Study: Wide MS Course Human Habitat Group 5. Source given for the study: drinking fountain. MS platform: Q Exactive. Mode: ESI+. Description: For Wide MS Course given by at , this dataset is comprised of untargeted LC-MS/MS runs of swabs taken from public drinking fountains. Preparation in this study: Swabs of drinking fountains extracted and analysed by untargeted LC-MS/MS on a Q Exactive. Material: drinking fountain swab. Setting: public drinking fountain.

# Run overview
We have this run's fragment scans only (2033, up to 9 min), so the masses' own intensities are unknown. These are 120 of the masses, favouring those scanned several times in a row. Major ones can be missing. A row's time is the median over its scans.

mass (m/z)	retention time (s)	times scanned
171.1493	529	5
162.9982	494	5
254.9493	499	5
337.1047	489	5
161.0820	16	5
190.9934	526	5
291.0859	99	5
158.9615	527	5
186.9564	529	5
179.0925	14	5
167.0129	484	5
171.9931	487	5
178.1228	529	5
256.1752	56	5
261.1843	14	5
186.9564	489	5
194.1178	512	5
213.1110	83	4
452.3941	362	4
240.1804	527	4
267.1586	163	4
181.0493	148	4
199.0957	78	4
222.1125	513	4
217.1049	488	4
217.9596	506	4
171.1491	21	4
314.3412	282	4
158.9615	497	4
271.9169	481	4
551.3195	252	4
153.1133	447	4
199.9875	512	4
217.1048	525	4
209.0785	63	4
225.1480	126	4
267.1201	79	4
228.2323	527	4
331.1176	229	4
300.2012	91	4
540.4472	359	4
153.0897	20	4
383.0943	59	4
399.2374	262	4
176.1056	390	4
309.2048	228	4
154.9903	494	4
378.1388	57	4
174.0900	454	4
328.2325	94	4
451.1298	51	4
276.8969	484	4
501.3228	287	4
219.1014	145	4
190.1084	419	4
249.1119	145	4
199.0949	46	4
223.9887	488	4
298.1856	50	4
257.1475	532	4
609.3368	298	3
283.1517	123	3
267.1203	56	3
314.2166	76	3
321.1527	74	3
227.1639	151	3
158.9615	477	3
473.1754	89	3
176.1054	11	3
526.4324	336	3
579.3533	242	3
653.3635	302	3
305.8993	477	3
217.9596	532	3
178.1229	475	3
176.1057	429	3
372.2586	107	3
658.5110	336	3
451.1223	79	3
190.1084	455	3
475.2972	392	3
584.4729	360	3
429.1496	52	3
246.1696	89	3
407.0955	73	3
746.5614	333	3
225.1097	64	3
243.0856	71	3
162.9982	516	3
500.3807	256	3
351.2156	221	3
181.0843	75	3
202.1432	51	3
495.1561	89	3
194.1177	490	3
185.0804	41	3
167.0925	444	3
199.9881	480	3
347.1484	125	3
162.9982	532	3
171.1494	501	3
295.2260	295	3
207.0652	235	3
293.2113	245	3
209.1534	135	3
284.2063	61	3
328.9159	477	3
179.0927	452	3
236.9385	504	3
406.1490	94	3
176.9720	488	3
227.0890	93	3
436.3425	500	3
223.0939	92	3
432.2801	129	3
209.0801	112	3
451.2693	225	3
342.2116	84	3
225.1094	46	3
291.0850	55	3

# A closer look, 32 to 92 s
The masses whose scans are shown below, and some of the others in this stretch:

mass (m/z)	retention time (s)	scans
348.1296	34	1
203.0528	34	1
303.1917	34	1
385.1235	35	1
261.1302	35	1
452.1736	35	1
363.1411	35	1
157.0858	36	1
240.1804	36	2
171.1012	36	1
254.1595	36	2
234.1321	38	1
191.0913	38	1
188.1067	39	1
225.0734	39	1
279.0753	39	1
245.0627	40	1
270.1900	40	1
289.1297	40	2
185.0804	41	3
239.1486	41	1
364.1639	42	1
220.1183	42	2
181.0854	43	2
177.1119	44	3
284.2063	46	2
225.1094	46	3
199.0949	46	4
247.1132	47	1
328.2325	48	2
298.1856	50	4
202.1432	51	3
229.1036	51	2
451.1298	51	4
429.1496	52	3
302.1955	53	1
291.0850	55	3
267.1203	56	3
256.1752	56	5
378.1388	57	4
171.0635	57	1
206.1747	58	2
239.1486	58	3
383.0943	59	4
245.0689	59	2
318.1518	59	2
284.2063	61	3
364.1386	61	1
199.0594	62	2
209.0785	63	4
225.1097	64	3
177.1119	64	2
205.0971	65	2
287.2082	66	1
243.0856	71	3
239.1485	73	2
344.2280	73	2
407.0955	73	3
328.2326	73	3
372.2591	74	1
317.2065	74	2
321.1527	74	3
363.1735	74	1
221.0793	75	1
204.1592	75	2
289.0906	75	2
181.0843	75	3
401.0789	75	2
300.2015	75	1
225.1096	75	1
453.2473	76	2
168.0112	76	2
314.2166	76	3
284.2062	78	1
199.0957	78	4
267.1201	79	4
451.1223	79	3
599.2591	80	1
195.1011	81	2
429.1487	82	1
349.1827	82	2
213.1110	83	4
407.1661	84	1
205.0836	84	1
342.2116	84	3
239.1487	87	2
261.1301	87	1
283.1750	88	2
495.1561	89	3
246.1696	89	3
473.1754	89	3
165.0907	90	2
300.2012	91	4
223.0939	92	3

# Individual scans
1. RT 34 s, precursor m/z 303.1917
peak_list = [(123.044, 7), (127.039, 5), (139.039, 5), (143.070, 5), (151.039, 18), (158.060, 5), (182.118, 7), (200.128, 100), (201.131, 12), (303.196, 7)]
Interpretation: Low-mass fragments fit 123.044 C7H7O2+. Ranked ion formulas (unconfirmed): C14H27N2O5+, score 0.24. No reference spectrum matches.

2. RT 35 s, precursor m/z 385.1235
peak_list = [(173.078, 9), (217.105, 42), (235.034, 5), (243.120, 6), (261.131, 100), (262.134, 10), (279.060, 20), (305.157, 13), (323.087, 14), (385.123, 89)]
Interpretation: [M+Na]+ of C12H27O10P; best candidate, uncertain: hexaethylene glycol monophosphate, O=P(O)(O)OCCOCCOCCOCCOCCOCCO. Confidence 0.64. Likely class: Organic phosphoric acids and derivatives.
Structure candidates for C12H27O10P [M+Na]+, most likely first: hexaethylene glycol monophosphate, O=P(O)(O)OCCOCCOCCOCCOCCOCCO: 0.64; none of these: 0.36
Peak assignments: m/z 385.123 C12H27NaO10P+ (precursor); m/z 323.087 C10H21NaO8P+ (C2H6O2 lost); m/z 305.157 C12H26NaO7+ (HPO3 lost); m/z 279.060 C8H17NaO7P+; m/z 261.131 C10H22NaO6+; m/z 243.120 C10H20NaO5+; m/z 235.034 C6H13NaO6P+; m/z 217.105 C8H18NaO5+; m/z 173.078 C6H14NaO4+

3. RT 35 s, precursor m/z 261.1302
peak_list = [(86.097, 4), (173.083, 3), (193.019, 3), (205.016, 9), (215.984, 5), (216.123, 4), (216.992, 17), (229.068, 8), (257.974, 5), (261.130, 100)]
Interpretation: No formula scored well. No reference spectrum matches.

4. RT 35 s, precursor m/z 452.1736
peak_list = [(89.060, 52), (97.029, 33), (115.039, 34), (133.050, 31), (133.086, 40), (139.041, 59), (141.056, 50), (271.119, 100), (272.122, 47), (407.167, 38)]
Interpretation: Best ion formula, uncertain: C18H30NO12+. Confidence 0.87.
Peak assignments: m/z 271.119 C13H19O6+; m/z 133.050 C5H9O4+; m/z 115.039 C5H7O3+; m/z 97.029 C5H5O2+; m/z 89.060 C4H9O2+

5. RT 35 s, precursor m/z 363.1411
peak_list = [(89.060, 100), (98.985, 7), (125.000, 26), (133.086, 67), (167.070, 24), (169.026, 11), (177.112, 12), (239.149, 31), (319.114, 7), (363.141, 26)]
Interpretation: Comes out with scan 2, and together they fit one molecule, C12H27O10P, as [M+Na]+ there and [M+H]+ here. That would make the ion C12H28O10P+.
Structure candidates for C12H27O10P [M+H]+, most likely first: hexaethylene glycol monophosphate, O=P(O)(O)OCCOCCOCCOCCOCCOCCO: 0.45; bis[2-[2-(2-hydroxyethoxy)ethoxy]ethyl] hydrogen phosphate, O=P(O)(OCCOCCOCCO)OCCOCCOCCO: 0.04; none of these: 0.51
Peak assignments: m/z 363.141 C12H28O10P+ (precursor); m/z 319.114 C10H24O9P+ (C2H4O lost); m/z 239.149 C10H23O6+; m/z 177.112 C8H17O4+; m/z 169.026 C4H10O5P+; m/z 167.070 C9H11O3+; m/z 125.000 C2H6O4P+; m/z 98.985 H4O4P+; m/z 89.060 C4H9O2+

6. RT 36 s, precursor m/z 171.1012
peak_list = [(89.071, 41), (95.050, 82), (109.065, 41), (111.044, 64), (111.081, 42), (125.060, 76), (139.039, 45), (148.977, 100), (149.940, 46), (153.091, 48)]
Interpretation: Ion C9H15O3+, likely [M+H]+ of C9H14O3; structure open. Confidence 0.96.
Peak assignments: m/z 153.091 C9H13O2+ (H2O lost); m/z 125.060 C7H9O2+ (C2H6O lost); m/z 111.081 C7H11O+ (C2H4O2 lost); m/z 111.044 C6H7O2+ (C3H8O lost); m/z 109.065 C7H9O+ (C2H6O2 lost); m/z 95.050 C6H7O+ (C3H8O2 lost)

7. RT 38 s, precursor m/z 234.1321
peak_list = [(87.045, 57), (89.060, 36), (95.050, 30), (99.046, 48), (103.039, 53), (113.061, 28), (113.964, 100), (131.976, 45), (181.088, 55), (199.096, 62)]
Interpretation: Best ion formula, uncertain: C10H20NO5+. This scan alone may not settle the call.

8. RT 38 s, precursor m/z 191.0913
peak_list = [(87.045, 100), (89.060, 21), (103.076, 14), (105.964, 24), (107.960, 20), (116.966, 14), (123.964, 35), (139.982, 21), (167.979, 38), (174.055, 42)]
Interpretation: Composition C8H15O5+; not identified further. Much of the strong signal is not assigned to this ion.

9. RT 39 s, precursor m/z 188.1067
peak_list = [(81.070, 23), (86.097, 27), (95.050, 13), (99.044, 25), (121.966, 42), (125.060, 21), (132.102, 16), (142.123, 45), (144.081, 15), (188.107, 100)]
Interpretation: Ion C12H14NO+, likely [M+H]+ of C12H13NO; structure open.

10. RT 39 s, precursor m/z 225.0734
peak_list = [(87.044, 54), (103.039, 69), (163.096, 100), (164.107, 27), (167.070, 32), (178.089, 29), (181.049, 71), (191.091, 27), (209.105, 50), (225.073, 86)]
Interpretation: Best ion formula, uncertain: C9H14NaO5+. Another ion of the same compound would help confirm this.

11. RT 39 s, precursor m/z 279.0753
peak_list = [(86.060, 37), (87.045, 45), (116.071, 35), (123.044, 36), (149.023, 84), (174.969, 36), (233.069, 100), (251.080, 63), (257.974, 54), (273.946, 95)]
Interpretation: Mass differences fit CO to 251.080, CH2O2 to 233.069. Low-mass fragments fit 123.044 C7H7O2+, 116.071 C5H10NO2+, 86.060 C4H8NO+. No formula scored well. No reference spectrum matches.

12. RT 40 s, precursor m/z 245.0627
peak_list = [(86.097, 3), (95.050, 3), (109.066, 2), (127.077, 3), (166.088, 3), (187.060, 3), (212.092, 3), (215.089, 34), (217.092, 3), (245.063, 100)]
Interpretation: Low-mass fragments fit 95.050 C6H7O+. No formula scored well. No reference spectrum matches.

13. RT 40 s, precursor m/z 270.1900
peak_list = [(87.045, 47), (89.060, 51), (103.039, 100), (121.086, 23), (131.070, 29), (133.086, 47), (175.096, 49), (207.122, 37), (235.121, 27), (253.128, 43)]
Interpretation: Ion C11H28NO6+, likely [M+NH4]+ of C11H24O6; structure open. Confidence 0.79.
Peak assignments: m/z 207.122 C9H19O5+; m/z 175.096 C8H15O4+; m/z 131.070 C6H11O3+; m/z 121.086 C5H13O3+; m/z 103.039 C4H7O3+; m/z 89.060 C4H9O2+; m/z 87.045 C4H7O2+

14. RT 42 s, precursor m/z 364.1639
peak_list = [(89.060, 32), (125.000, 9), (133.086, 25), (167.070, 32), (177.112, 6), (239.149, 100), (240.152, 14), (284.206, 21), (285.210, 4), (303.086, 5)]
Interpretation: Low-mass fragments fit 89.060 C4H9O2+. Often a marker: 89.060 (polyethylene glycol unit); isomers are possible. No formula scored well. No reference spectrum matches.

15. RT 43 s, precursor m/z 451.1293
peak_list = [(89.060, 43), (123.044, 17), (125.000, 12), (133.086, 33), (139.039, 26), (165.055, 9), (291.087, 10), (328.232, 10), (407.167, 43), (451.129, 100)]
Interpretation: Low-mass fragments fit 139.039 C7H7O3+, 123.044 C7H7O2+, 89.060 C4H9O2+. Often a marker: 89.060 (polyethylene glycol unit); isomers are possible. No formula scored well. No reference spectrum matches.

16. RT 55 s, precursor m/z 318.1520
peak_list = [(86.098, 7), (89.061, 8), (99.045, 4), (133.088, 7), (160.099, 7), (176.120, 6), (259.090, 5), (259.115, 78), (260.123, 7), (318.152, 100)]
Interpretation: Ranked ion formulas (unconfirmed): C18H24NO2S+, score 0.13. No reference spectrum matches.

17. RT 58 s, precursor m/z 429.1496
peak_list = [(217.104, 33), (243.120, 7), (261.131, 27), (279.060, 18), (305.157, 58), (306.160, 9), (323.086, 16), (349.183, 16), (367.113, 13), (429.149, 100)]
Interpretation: Ion C14H31NaO11P+, likely [M+Na]+ of C14H31O11P; structure open. This scan alone may not settle the call. Confidence 0.71.
Structure candidates for C14H31O11P [M+Na]+, most likely first: O=P(O)(O)OCCOCCOCCOCCOCCOCCOCCO (in silico): 0.14; none of these: 0.86
Peak assignments: m/z 429.149 C14H31NaO11P+ (precursor); m/z 367.113 C12H25NaO9P+ (C2H6O2 lost); m/z 349.183 C14H30NaO8+ (HPO3 lost); m/z 323.086 C10H21NaO8P+; m/z 305.157 C12H26NaO7+; m/z 279.060 C8H17NaO7P+; m/z 261.131 C10H22NaO6+; m/z 243.120 C10H20NaO5+; m/z 217.104 C8H18NaO5+

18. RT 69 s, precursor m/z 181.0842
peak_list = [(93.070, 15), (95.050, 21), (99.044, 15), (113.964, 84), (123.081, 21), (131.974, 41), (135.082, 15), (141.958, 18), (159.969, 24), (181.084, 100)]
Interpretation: Best ion formula, uncertain: C8H14NaO3+. This spectrum alone may not be enough to confirm it.

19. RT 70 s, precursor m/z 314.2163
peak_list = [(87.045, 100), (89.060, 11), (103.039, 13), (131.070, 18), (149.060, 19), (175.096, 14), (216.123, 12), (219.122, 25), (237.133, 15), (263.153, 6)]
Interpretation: Best ion formula, uncertain: C13H32NO7+. This spectrum alone may not be enough to confirm it. Confidence 0.56.
Structure candidates for C13H28O7 [M+NH4]+, most likely first: hexaethylene glycol monomethyl ether, COCCOCCOCCOCCOCCOCCO: 0.18; OCCCOCCOCCOCCOCCOCCO: 0.04; none of these: 0.78
Peak assignments: m/z 237.133 C10H21O6+; m/z 219.122 C10H19O5+; m/z 216.123 C10H18NO4+; m/z 149.060 C9H9O2+; m/z 131.070 C6H11O3+; m/z 103.039 C4H7O3+; m/z 89.060 C4H9O2+; m/z 87.045 C4H7O2+

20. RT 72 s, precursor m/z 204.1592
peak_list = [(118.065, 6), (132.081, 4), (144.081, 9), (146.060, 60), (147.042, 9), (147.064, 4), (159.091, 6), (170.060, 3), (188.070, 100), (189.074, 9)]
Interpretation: Best ion formula, uncertain: C10H22NO3+. This spectrum alone may not be enough to confirm it. Much of the strong signal is not assigned to this ion.

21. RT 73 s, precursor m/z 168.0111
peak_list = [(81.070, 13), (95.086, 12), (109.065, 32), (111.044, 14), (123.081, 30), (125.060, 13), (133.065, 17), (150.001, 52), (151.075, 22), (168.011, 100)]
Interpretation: Best ion formula, uncertain: C7H6NO2S+. Much of the strong signal is not assigned to this ion.

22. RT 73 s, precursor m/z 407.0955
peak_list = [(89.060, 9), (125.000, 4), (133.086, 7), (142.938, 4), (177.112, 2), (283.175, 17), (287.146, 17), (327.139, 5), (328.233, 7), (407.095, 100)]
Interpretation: Mass differences fit SO3 to 327.139. Low-mass fragments fit 89.060 C4H9O2+. Often a marker: 89.060 (polyethylene glycol unit); isomers are possible. No formula scored well. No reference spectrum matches.

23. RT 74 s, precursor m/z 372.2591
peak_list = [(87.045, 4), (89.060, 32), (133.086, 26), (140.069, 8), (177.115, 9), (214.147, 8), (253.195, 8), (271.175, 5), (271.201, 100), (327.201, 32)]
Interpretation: Mass differences fit C2H7N to 327.201. Low-mass fragments fit 89.060 C4H9O2+. Often a marker: 89.060 (polyethylene glycol unit); isomers are possible. No formula scored well. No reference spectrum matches.

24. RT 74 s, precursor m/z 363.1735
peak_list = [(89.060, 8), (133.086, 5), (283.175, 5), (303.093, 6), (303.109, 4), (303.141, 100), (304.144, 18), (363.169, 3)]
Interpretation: Low-mass fragments fit 89.060 C4H9O2+. Ranked ion formulas (unconfirmed): C19H27N2O3S+, score 0.32. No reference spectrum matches.

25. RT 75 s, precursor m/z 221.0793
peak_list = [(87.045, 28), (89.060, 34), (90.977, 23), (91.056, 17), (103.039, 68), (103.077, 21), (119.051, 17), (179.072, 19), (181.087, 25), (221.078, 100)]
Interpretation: Composition C10H14NaO4+; not identified further. Another ion of the same compound would help confirm this.

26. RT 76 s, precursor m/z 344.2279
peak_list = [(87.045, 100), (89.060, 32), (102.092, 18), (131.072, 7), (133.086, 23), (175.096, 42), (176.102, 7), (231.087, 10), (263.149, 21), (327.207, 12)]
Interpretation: [M+NH4]+ of C14H30O8, probably heptaethylene glycol, OCCOCCOCCOCCOCCOCCOCCO. Confidence 0.82. Likely class: Organooxygen compounds.
Structure candidates for C14H30O8 [M+NH4]+, most likely first: heptaethylene glycol, OCCOCCOCCOCCOCCOCCOCCO: 0.82; none of these: 0.18
Peak assignments: m/z 263.149 C12H23O6+; m/z 175.096 C8H15O4+; m/z 89.060 C4H9O2+; m/z 87.045 C4H7O2+

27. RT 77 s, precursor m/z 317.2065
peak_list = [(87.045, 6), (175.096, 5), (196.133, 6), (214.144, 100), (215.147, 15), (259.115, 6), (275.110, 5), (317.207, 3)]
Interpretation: Ranked ion formulas (unconfirmed): C15H29N2O5+, score 0.68. The first would be C15H28N2O5 as [M+H]+. Under C15H29N2O5+: fragment formulas: 214.144 C11H20NO3+, 196.133 C11H18NO2+, 175.096 C8H15O4+, 87.045 C4H7O2+. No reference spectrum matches.

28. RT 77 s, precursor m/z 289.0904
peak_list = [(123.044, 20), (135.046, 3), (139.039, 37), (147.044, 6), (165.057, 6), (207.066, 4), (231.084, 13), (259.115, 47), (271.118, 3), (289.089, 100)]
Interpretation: Low-mass fragments fit 139.039 C7H7O3+, 123.044 C7H7O2+. No formula scored well. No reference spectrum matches.

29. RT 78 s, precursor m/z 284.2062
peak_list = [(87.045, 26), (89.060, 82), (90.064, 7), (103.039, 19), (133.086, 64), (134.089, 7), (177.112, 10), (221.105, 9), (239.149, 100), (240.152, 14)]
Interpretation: [M+NH4]+ of C12H26O6; best candidate, uncertain: 3,6,9,12,15-Pentaoxaheptadecan-1-ol, CCOCCOCCOCCOCCOCCO. Confidence 0.53. Likely class: Organooxygen compounds.
Structure candidates for C12H26O6 [M+NH4]+, most likely first: 3,6,9,12,15-Pentaoxaheptadecan-1-ol, CCOCCOCCOCCOCCOCCO: 0.53; none of these: 0.47
Peak assignments: m/z 239.149 C10H23O6+ (C2H7N lost); m/z 103.039 C4H7O3+; m/z 89.060 C4H9O2+; m/z 87.045 C4H7O2+

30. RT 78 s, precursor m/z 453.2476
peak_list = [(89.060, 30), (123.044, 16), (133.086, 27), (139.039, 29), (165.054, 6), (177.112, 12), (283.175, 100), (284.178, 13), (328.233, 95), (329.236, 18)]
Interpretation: Low-mass fragments fit 139.039 C7H7O3+, 123.044 C7H7O2+, 89.060 C4H9O2+. Often a marker: 89.060 (polyethylene glycol unit); isomers are possible. No formula scored well. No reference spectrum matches.

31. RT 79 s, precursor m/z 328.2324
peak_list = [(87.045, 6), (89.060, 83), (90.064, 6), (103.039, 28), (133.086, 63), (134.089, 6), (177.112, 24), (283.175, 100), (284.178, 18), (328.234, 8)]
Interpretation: Ion C14H34NO7+, likely [M+NH4]+ of C14H30O7; structure open. Confidence 0.89. Likely class: Organooxygen compounds.
Structure candidates for C14H30O7 [M+NH4]+, most likely first: CCOCCOCCOCCOCCOCCOCCO: 0.38; CCC(O)COCCOCCOCCOCCOCCO: 0.04; none of these: 0.58
Peak assignments: m/z 328.234 C14H34NO7+ (precursor); m/z 283.175 C12H27O7+ (C2H7N lost); m/z 177.112 C8H17O4+; m/z 103.039 C4H7O3+; m/z 89.060 C4H9O2+; m/z 87.045 C4H7O2+

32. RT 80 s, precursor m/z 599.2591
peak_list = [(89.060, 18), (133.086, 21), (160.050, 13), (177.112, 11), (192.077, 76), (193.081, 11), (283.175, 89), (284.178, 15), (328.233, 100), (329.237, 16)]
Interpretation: Low-mass fragments fit 89.060 C4H9O2+. Often a marker: 89.060 (polyethylene glycol unit); isomers are possible. No formula scored well. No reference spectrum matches.

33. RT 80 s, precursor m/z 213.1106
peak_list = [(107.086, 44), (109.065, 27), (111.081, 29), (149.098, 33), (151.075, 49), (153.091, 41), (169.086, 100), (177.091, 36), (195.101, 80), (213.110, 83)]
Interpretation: Best ion formula, uncertain: C9H18NaO4+. This spectrum alone may not be enough to confirm it.

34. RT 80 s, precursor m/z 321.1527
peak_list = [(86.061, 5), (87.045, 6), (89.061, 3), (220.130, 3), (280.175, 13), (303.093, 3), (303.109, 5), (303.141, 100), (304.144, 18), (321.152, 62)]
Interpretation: Low-mass fragments fit 87.045 C4H7O2+, 86.061 C4H8NO+. No formula scored well. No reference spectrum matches.

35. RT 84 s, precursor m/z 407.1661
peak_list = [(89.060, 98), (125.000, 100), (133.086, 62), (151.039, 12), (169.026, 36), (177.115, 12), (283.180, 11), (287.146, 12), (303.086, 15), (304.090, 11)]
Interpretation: Low-mass fragments fit 89.060 C4H9O2+. Often a marker: 89.060 (polyethylene glycol unit); isomers are possible. No formula scored well. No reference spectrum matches.

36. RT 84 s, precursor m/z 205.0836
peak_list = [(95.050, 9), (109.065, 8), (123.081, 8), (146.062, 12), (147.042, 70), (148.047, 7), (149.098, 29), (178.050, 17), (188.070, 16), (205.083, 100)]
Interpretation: Best ion formula, uncertain: C10H14NaO3+. This scan alone may not settle the call. Confidence 0.80.
Peak assignments: m/z 205.083 C10H14NaO3+ (precursor); m/z 147.042 C7H8NaO2+ (C3H6O lost); m/z 123.081 C8H11O+ (C2H3NaO2 lost); m/z 109.065 C7H9O+ (C3H5NaO2 lost); m/z 95.050 C6H7O+

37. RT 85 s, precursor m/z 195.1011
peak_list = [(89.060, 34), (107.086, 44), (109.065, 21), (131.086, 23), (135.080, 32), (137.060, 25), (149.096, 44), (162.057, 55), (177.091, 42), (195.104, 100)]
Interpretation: Mass differences fit H2O to 177.091, CH2O2 to 149.096, C2H4O2 to 135.080, CH2O2 + H2O to 131.086. Low-mass fragments fit 149.096 C10H13O+, 135.080 C9H11O+, 131.086 C10H11+, 109.065 C7H9O+, 107.086 C8H11+, 89.060 C4H9O2+. Often a marker: 89.060 (polyethylene glycol unit); isomers are possible. No formula scored well. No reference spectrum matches.

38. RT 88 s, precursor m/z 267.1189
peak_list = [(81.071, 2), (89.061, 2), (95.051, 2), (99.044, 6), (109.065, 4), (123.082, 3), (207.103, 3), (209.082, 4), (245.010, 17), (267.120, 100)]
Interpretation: Best ion formula, uncertain: C12H20NaO5+.

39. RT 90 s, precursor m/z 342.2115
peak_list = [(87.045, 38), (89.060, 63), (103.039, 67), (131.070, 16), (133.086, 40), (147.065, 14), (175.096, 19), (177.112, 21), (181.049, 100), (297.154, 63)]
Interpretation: Best ion formula, uncertain: C14H32NO8+. Confidence 0.67.
Peak assignments: m/z 297.154 C12H25O8+ (C2H7N lost); m/z 181.049 C9H9O4+; m/z 177.112 C8H17O4+; m/z 175.096 C8H15O4+; m/z 147.065 C6H11O4+; m/z 131.070 C6H11O3+; m/z 103.039 C4H7O3+; m/z 89.060 C4H9O2+; m/z 87.045 C4H7O2+

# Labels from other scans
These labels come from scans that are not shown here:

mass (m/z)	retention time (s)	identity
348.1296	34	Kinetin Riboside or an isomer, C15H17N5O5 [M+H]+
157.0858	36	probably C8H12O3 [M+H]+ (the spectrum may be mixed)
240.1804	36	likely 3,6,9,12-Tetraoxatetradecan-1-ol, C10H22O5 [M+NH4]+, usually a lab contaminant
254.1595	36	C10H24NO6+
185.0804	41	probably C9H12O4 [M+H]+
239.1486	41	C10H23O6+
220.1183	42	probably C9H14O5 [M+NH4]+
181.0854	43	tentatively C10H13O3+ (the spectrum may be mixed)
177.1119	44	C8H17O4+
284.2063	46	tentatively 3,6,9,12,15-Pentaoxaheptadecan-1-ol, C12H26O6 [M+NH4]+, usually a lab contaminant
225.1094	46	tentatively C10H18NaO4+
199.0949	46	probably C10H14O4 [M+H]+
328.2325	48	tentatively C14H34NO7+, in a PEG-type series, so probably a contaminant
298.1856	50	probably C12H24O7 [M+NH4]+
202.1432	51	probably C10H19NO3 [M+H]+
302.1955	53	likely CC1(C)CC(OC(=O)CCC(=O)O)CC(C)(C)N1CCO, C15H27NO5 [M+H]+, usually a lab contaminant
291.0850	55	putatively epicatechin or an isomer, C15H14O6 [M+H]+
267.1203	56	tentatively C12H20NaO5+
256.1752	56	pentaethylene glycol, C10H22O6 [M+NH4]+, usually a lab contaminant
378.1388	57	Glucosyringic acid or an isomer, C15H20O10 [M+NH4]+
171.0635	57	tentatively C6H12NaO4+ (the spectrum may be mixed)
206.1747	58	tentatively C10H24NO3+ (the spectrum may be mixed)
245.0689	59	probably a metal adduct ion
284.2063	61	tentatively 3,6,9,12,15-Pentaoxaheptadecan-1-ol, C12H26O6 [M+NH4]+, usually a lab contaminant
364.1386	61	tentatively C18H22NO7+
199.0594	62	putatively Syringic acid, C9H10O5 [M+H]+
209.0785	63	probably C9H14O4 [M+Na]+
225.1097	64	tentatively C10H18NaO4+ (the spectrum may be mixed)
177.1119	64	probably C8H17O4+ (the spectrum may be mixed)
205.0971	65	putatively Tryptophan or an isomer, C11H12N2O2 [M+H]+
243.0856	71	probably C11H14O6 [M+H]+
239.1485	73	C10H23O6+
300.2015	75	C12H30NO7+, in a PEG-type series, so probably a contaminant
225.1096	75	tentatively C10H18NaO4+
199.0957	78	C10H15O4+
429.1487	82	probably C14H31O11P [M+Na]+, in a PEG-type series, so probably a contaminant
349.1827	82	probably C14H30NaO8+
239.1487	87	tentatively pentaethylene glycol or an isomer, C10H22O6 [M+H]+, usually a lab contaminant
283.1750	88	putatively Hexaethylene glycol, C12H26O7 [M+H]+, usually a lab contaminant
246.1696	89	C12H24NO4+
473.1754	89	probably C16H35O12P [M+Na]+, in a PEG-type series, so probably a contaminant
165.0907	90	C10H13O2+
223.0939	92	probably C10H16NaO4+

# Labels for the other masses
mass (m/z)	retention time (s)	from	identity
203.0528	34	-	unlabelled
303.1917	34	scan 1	unlabelled
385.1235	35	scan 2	tentatively hexaethylene glycol monophosphate, C12H27O10P [M+Na]+, usually a lab contaminant
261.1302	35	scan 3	unlabelled
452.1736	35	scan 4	tentatively C18H30NO12+
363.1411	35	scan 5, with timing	probably [M+H]+ of the molecule that gives 385.1235 (tentatively hexaethylene glycol monophosphate), usually a lab contaminant
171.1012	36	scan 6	probably C9H14O3 [M+H]+
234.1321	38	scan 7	tentatively C10H20NO5+
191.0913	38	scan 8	probably C8H15O5+ (the spectrum may be mixed)
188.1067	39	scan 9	probably C12H13NO [M+H]+
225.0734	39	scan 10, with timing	probably [M+Na]+ of the molecule that gives 220.1183 (C9H14O5)
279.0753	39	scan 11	unlabelled
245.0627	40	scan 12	unlabelled
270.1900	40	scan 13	probably C11H24O6 [M+NH4]+
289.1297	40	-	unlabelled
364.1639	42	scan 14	unlabelled
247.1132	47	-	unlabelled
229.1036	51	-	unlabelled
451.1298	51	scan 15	unlabelled
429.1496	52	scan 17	probably C14H31O11P [M+Na]+
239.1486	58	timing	probably [M+H]+ of the molecule that gives 256.1752 (pentaethylene glycol), usually a lab contaminant
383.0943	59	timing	probably [M+Na]+ of the molecule that gives 378.1388 (Glucosyringic acid or an isomer)
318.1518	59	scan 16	unlabelled
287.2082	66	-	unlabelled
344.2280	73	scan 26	likely heptaethylene glycol, C14H30O8 [M+NH4]+, usually a lab contaminant
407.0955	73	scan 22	unlabelled
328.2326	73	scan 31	probably C14H30O7 [M+NH4]+, in a PEG-type series, so probably a contaminant
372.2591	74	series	probably an ethoxylated polymer, in a series 44.026 Da apart in neutral mass
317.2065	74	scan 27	unlabelled
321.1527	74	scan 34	unlabelled
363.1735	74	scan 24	unlabelled
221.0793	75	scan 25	probably C10H14NaO4+
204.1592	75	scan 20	tentatively C10H22NO3+ (the spectrum may be mixed)
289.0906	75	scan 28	unlabelled
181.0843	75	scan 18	tentatively C8H14NaO3+
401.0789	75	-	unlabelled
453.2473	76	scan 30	unlabelled
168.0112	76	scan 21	tentatively C7H6NO2S+ (the spectrum may be mixed)
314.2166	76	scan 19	tentatively C13H32NO7+
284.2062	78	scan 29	tentatively 3,6,9,12,15-Pentaoxaheptadecan-1-ol, C12H26O6 [M+NH4]+, usually a lab contaminant
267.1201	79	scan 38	tentatively C12H20NaO5+
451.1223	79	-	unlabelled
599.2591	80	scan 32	unlabelled
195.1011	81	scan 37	unlabelled
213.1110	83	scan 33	tentatively C9H18NaO4+
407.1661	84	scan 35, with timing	probably [M+H]+ of the molecule that gives 429.1487 (C14H31O11P), in a PEG-type series, so probably a contaminant
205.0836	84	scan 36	tentatively C10H14NaO3+
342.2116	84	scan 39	tentatively C14H32NO8+
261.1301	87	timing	probably [M+Na]+ of the molecule that gives 239.1487 (tentatively pentaethylene glycol or an isomer), usually a lab contaminant
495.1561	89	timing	probably [M+2Na-H]+ of the molecule that gives 473.1754 (C16H35O12P), in a PEG-type series, so probably a contaminant
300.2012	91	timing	probably [M+NH4]+ of the molecule that gives 283.1750 (putatively Hexaethylene glycol), usually a lab contaminant

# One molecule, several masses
- At 35 s, 2 masses probably come from one molecule, tentatively hexaethylene glycol monophosphate (C12H27O10P), usually a lab contaminant: 385.1235 [M+Na]+ and 363.1411 [M+H]+.
- At 42 s, 2 masses probably come from one molecule, C9H14O5: 220.1183 [M+NH4]+ and 225.0734 [M+Na]+.
- At 56 s, 2 masses probably come from one molecule, pentaethylene glycol (C10H22O6), usually a lab contaminant: 256.1752 [M+NH4]+ and 239.1486 [M+H]+.
- At 57 s, 2 masses probably come from one molecule, Glucosyringic acid or an isomer (C15H20O10): 378.1388 [M+NH4]+ and 383.0943 [M+Na]+.
- At 82 s, 2 masses probably come from one molecule, C14H31O11P, in a PEG-type series, so probably a contaminant: 429.1487 [M+Na]+ and 407.1661 [M+H]+.
- At 87 s, 2 masses probably come from one molecule, tentatively pentaethylene glycol or an isomer (C10H22O6), usually a lab contaminant: 239.1487 [M+H]+ and 261.1301 [M+Na]+.
- At 88 s, 2 masses probably come from one molecule, putatively Hexaethylene glycol (C12H26O7), usually a lab contaminant: 283.1750 [M+H]+ and 300.2012 [M+NH4]+.
- At 89 s, 2 masses probably come from one molecule, C16H35O12P, in a PEG-type series, so probably a contaminant: 473.1754 [M+Na]+ and 495.1561 [M+2Na-H]+.